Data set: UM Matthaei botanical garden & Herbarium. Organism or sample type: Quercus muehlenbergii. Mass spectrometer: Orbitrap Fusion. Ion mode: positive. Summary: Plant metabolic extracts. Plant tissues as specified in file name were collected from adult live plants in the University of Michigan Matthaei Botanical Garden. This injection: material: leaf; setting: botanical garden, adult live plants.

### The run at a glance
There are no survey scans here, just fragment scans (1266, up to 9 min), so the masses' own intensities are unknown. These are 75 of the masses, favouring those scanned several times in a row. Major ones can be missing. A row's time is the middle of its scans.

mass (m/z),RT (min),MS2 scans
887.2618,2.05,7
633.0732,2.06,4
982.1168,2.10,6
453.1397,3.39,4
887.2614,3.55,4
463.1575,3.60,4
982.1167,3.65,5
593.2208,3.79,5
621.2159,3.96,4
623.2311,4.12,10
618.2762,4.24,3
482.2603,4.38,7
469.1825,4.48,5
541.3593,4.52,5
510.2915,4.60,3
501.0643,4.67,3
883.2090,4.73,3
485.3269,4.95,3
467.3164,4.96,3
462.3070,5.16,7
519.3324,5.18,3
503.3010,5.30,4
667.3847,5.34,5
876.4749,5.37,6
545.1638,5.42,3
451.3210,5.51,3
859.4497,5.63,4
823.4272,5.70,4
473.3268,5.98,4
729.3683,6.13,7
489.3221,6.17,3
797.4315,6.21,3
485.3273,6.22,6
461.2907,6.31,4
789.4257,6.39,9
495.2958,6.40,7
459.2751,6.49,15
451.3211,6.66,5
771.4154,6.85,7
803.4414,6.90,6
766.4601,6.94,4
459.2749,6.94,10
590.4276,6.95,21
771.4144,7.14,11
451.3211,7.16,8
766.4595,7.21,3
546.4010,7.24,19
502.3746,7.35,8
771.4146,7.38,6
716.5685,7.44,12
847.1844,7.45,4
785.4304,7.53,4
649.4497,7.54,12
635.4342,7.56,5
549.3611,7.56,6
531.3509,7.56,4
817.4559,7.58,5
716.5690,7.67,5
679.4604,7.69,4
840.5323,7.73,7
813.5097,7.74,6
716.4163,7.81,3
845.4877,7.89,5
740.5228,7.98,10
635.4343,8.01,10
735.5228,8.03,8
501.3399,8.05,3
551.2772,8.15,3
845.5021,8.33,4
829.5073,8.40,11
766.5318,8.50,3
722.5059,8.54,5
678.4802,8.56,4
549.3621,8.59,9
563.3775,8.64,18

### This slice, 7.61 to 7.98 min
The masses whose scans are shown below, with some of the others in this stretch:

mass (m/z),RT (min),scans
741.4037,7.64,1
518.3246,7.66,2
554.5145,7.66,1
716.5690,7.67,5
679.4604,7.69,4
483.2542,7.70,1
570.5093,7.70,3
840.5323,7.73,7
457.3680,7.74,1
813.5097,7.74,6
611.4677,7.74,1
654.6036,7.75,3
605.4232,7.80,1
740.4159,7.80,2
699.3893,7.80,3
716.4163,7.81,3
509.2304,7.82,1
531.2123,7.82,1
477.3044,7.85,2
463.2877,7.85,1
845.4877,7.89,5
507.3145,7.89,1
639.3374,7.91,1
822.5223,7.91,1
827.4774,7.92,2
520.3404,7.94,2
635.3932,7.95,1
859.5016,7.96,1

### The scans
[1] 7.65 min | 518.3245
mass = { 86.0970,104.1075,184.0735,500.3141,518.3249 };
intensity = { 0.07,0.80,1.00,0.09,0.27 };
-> lysophosphatidylcholine; LPC 18:3; C26H48NO7P; [M+H]+. Double-bond position and branching are not determined.
Peak assignments: 86.0970 = C5H12N+; 104.1075 = C5H14NO+; 184.0735 = C5H15NO4P+; 500.3141 = C26H47NO6P+; 518.3249 = precursor

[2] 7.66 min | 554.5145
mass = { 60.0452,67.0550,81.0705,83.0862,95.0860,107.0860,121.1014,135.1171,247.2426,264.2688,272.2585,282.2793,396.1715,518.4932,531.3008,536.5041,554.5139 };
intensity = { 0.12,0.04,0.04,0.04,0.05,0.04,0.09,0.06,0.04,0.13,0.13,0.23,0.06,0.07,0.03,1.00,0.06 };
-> Ion formula C34H68NO4+; adduct and structure open. Confidence 1.00.
Peak assignments: 60.0452 = C2H6NO+; 81.0705 = C6H9+; 95.0860 = C7H11+; 121.1014 = C9H13+; 135.1171 = C10H15+; 264.2688 = C18H34N+; 272.2585 = C16H34NO2+; 282.2793 = C18H36NO+; 518.4932 = C34H64NO2+; 536.5041 = C34H66NO3+; 554.5139 = precursor

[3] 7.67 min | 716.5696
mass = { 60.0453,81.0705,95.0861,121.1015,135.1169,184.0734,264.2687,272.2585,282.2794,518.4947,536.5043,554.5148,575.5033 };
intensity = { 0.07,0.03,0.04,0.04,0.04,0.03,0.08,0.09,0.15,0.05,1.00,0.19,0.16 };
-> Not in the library, but it fragments like HexCer 34:0;O4 offset by -18.0106 = -H2O. Ion formula C40H78NO9+. The scaffold is a hypothesis.
Peak assignments: 264.2687 = C18H34N+; 272.2585 = C16H34NO2+; 282.2794 = C18H36NO+; 518.4947 = C34H64NO2+; 536.5043 = C34H66NO3+

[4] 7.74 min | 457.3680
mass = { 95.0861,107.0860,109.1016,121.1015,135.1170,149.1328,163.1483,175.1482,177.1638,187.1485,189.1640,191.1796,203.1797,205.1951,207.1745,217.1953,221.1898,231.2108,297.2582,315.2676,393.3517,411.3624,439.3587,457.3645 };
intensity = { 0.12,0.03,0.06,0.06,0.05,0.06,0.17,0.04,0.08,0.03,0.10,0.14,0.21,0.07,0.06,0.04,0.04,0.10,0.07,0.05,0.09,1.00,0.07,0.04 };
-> C30H49O3+; most likely C30H48O3 as [M+H]+. No structure assigned. Confidence 0.95. Class: Prenol lipids.
Peak assignments: 95.0861 = C7H11+; 109.1016 = C8H13+; 121.1015 = C9H13+; 135.1170 = C10H15+; 149.1328 = C11H17+; 163.1483 = C12H19+; 177.1638 = C13H21+; 189.1640 = C14H21+; 191.1796 = C14H23+; 203.1797 = C15H23+; 205.1951 = C15H25+; 207.1745 = C14H23O+; 217.1953 = C16H25+; 221.1898 = C15H25O+; 231.2108 = C17H27+; 297.2582 = C22H33+; 315.2676 = C22H35O+; 393.3517 = C29H45+; 411.3624 = C29H47O+; 439.3587 = C30H47O2+; 457.3645 = precursor

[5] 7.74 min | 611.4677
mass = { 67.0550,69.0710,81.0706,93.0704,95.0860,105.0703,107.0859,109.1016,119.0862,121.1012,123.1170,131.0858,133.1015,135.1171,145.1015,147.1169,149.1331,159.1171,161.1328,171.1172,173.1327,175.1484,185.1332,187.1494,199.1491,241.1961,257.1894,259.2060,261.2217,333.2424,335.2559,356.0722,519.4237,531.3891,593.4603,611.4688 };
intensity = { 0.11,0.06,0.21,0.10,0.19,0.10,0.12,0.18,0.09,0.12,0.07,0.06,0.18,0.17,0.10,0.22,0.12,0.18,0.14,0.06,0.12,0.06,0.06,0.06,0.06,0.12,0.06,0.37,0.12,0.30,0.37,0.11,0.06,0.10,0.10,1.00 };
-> Ion formula C39H63O5+; adduct and structure open. Confidence 0.99.
Peak assignments: 67.0550 = C5H7+; 81.0706 = C6H9+; 93.0704 = C7H9+; 95.0860 = C7H11+; 105.0703 = C8H9+; 107.0859 = C8H11+; 109.1016 = C8H13+; 119.0862 = C9H11+; 121.1012 = C9H13+; 123.1170 = C9H15+; 131.0858 = C10H11+; 133.1015 = C10H13+; 135.1171 = C10H15+; 145.1015 = C11H13+; 147.1169 = C11H15+; 149.1331 = C11H17+; 159.1171 = C12H15+; 161.1328 = C12H17+; 171.1172 = C13H15+; 173.1327 = C13H17+; 175.1484 = C13H19+; 185.1332 = C14H17+; 199.1491 = C15H19+; 241.1961 = C18H25+; 257.1894 = C18H25O+; 259.2060 = C18H27O+; 261.2217 = C18H29O+; 333.2424 = C21H33O3+; 593.4603 = C39H61O4+; 611.4688 = precursor

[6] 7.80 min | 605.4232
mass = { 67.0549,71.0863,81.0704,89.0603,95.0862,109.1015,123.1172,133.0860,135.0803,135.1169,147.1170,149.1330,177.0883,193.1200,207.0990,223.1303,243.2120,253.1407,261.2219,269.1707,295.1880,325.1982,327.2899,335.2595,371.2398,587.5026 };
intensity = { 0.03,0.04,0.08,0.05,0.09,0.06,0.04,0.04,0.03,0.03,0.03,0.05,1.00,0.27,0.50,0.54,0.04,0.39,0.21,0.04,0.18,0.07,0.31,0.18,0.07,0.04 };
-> Candidate ion formulas, none certain: C30H62NaO10+ 0.11. Low-mass fragments fit 109.1015 C8H13+, 95.0862 C7H11+, 81.0704 C6H9+.

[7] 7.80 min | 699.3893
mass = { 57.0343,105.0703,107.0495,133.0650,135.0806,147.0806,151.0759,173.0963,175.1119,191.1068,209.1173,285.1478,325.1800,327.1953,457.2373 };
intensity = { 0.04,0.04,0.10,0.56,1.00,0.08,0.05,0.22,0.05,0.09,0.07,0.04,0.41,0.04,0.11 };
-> [M+H]+ of C43H54O8; a weak lead is CCCCOCC(O)COc1ccc(C(C)(C)c2ccc(OCC(O)COc3ccc(C(C)(C)c4ccc(OCC5CO5)cc4)cc3)cc2)cc1 or something close to it. Confidence 0.52.
Peak assignments: 105.0703 = C8H9+; 107.0495 = C7H7O+; 133.0650 = C9H9O+; 135.0806 = C9H11O+; 147.0806 = C10H11O+; 151.0759 = C9H11O2+; 173.0963 = C12H13O+; 175.1119 = C12H15O+; 191.1068 = C12H15O2+; 209.1173 = C12H17O3+; 325.1800 = C21H25O3+; 327.1953 = C21H27O3+; 457.2373 = C30H33O4+
Possible structures for C43H54O8 [M+H]+ (probability): CCCCOCC(O)COc1ccc(C(C)(C)c2ccc(OCC(O)COc3ccc(C(C)(C)c4ccc(OCC5CO5)cc4)cc3)cc2)cc1: 40%; CC(C)COCC(O)COc1ccc(C(C)(C)c2ccc(OCC(O)COc3ccc(C(C)(C)c4ccc(OCC5CO5)cc4)cc3)cc2)cc1: 12%; not listed: 48%

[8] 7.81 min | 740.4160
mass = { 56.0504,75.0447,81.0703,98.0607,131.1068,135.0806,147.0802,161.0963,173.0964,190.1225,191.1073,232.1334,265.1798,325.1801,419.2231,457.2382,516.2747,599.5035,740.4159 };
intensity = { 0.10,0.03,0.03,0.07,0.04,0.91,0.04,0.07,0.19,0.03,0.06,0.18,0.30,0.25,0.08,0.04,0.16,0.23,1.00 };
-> Ion formula probably C45H58NO8+. Confidence 0.59.
Peak assignments: 56.0504 = C3H6N+; 98.0607 = C5H8NO+; 131.1068 = C7H15O2+; 135.0806 = C9H11O+; 147.0802 = C10H11O+; 161.0963 = C11H13O+; 173.0964 = C12H13O+; 191.1073 = C12H15O2+; 232.1334 = C14H18NO2+; 265.1798 = C16H25O3+; 325.1801 = C21H25O3+; 419.2231 = C27H31O4+; 457.2382 = C30H33O4+; 516.2747 = C32H38NO5+; 740.4159 = precursor

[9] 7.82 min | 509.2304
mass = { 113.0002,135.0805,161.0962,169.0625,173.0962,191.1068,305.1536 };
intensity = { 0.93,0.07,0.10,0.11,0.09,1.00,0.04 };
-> Ion formula probably C26H38O8P+. Confidence 0.57.
Peak assignments: 113.0002 = CH6O4P+; 135.0805 = C9H11O+; 161.0962 = C11H13O+; 169.0625 = C5H14O4P+; 173.0962 = C12H13O+; 191.1068 = C12H15O2+

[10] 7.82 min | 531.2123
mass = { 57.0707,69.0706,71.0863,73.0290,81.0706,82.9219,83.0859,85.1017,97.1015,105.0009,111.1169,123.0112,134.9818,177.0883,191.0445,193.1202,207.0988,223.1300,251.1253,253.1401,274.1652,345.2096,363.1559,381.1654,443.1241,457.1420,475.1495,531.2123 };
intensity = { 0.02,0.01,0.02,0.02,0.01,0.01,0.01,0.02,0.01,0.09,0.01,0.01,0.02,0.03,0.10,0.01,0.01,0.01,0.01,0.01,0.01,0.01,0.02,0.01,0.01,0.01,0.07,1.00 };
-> Neutral losses: C4H8 to 475.1495. Low-mass fragments fit 111.1169 C8H15+, 97.1015 C7H13+, 85.1017 C6H13+, 83.0859 C6H11+, 73.0290 C3H5O2+, 71.0863 C5H11+, 69.0706 C5H9+, 57.0707 C4H9+.

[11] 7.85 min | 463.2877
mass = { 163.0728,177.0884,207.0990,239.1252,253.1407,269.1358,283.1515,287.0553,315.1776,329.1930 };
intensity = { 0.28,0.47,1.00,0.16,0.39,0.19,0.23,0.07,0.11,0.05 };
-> Ion formula probably C19H39N6O7+. Confidence 0.58.
Peak assignments: 163.0728 = C6H7N6+; 177.0884 = C7H9N6+; 207.0990 = C8H11N6O+; 269.1358 = C9H21N2O7+; 283.1515 = C10H23N2O7+; 315.1776 = C12H23N6O4+; 329.1930 = C13H25N6O4+

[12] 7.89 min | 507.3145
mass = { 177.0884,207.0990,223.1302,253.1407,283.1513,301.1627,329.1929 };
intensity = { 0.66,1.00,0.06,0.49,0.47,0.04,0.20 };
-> Unassigned.

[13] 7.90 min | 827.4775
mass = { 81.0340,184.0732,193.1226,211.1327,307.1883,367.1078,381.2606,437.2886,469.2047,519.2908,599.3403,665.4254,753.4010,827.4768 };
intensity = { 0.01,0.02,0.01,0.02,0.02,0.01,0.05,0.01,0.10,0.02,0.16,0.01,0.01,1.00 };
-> Ion formula C43H71O15+; adduct and structure open. This ion alone may not settle the call.

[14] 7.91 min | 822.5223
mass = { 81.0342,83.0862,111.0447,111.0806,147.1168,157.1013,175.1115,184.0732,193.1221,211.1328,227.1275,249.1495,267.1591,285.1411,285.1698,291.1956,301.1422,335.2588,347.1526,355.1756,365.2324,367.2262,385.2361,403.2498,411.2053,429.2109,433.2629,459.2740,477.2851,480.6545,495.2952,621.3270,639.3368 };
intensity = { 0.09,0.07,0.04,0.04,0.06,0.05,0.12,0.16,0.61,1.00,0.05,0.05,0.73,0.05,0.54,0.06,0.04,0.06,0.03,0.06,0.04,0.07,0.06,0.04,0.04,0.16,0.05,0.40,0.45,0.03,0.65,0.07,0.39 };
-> Low-mass fragments fit 157.1013 C12H13+, 147.1168 C11H15+, 83.0862 C6H11+, 81.0342 C5H5O+.

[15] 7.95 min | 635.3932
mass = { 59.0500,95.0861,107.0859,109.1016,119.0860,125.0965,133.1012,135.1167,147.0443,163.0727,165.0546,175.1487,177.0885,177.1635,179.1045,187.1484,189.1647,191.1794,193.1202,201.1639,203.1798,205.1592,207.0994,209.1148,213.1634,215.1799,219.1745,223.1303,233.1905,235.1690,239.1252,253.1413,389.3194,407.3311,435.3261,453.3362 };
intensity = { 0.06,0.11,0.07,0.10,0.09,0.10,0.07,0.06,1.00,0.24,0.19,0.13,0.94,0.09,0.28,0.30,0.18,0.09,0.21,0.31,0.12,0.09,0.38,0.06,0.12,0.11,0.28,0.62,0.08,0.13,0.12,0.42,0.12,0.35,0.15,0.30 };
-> C39H55O7+; most likely C39H54O7 as [M+H]+. No structure assigned. A better scan would help confirm this. Confidence 0.90.
Peak assignments: 59.0500 = C3H7O+; 95.0861 = C7H11+; 107.0859 = C8H11+; 109.1016 = C8H13+; 119.0860 = C9H11+; 125.0965 = C8H13O+; 133.1012 = C10H13+; 135.1167 = C10H15+; 147.0443 = C9H7O2+; 165.0546 = C9H9O3+; 175.1487 = C13H19+; 177.1635 = C13H21+; 187.1484 = C14H19+; 189.1647 = C14H21+; 191.1794 = C14H23+; 201.1639 = C15H21+; 203.1798 = C15H23+; 205.1592 = C14H21O+; 213.1634 = C16H21+; 215.1799 = C16H23+; 219.1745 = C15H23O+; 233.1905 = C16H25O+; 235.1690 = C15H23O2+; 389.3194 = C29H41+; 407.3311 = C29H43O+; 435.3261 = C30H43O2+; 453.3362 = C30H45O3+

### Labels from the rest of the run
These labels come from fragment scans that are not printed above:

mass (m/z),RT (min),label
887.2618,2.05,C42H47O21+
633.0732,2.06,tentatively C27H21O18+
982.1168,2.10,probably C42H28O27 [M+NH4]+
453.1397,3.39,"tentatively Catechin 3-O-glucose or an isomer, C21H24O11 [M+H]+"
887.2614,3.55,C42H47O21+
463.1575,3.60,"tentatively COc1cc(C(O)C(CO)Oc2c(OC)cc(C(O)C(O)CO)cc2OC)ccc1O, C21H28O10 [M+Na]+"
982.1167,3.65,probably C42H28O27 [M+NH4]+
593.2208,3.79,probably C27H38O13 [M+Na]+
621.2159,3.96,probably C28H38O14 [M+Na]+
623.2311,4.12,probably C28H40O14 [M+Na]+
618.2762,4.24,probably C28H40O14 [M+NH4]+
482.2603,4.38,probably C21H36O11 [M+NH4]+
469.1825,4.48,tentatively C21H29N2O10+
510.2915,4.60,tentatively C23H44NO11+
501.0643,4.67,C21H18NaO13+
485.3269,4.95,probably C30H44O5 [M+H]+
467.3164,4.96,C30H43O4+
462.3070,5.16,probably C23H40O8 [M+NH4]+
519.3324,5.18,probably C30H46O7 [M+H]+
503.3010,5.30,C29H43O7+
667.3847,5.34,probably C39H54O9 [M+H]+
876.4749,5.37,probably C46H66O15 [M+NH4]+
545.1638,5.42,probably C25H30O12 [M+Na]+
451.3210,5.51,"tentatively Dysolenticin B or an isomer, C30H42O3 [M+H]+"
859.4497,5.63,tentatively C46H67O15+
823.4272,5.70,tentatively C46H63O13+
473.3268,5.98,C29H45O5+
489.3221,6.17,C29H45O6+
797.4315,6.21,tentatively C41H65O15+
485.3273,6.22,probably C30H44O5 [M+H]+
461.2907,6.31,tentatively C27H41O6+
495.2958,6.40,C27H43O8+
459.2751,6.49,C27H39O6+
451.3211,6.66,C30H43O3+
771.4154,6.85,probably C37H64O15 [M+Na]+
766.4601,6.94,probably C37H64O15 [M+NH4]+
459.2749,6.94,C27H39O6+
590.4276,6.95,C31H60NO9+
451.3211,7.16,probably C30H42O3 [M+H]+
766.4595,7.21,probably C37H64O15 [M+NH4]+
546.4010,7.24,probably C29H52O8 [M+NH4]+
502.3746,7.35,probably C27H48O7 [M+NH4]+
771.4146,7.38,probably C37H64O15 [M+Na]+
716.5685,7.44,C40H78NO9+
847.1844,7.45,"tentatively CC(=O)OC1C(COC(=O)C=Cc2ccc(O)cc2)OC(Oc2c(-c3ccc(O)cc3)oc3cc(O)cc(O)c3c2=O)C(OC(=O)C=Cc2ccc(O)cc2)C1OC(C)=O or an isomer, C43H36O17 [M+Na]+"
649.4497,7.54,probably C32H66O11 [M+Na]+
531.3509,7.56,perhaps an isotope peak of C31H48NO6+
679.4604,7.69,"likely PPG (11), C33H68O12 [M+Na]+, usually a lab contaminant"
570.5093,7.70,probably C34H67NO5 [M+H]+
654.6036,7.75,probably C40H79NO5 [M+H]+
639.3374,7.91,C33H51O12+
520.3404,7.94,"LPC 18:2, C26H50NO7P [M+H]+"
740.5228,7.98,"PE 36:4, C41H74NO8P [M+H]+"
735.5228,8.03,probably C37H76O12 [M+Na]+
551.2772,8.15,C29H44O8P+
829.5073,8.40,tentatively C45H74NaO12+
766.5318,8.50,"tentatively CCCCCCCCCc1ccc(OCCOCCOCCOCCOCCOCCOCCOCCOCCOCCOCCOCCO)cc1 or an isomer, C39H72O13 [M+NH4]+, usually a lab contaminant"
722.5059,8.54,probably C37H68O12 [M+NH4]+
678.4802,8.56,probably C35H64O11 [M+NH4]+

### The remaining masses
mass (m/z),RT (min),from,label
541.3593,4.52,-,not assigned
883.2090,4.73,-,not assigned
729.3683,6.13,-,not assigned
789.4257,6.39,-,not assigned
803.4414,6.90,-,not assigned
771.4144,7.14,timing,probably [M+Na]+ of the molecule that gives 766.4595 (C37H64O15)
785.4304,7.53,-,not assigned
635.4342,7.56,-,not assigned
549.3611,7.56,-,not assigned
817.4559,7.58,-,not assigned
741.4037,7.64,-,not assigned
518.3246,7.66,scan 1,"LPC 18:3, C26H48NO7P [M+H]+"
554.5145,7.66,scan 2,C34H68NO4+
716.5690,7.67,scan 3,C40H78NO9+
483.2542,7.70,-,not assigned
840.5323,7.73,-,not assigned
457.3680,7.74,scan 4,probably C30H48O3 [M+H]+
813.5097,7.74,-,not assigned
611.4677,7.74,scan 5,C39H63O5+
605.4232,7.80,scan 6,not assigned
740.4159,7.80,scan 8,tentatively C45H58NO8+
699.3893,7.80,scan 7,"tentatively CCCCOCC(O)COc1ccc(C(C)(C)c2ccc(OCC(O)COc3ccc(C(C)(C)c4ccc(OCC5CO5)cc4)cc3)cc2)cc1 or an isomer, C43H54O8 [M+H]+"
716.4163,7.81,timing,probably [M+NH4]+ of the molecule that gives 699.3893 (C43H54O8)
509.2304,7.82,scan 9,tentatively C26H38O8P+
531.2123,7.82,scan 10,not assigned
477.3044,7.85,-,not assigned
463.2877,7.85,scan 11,tentatively C19H39N6O7+
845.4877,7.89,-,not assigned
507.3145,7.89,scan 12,not assigned
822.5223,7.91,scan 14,not assigned
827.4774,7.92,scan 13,probably C43H71O15+
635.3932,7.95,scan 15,probably C39H54O7 [M+H]+
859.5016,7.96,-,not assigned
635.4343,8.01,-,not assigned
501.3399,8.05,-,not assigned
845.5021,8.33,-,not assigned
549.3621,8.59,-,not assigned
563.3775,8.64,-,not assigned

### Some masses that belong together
- At 7.21 min, 2 masses probably come from one molecule, C37H64O15: 766.4595 [M+NH4]+ and 771.4144 [M+Na]+.
- At 7.80 min, 2 masses probably come from one molecule, tentatively CCCCOCC(O)COc1ccc(C(C)(C)c2ccc(OCC(O)COc3ccc(C(C)(C)c4ccc(OCC5CO5)cc4)cc3)cc2)cc1 or an isomer (C43H54O8): 699.3893 [M+H]+ and 716.4163 [M+NH4]+.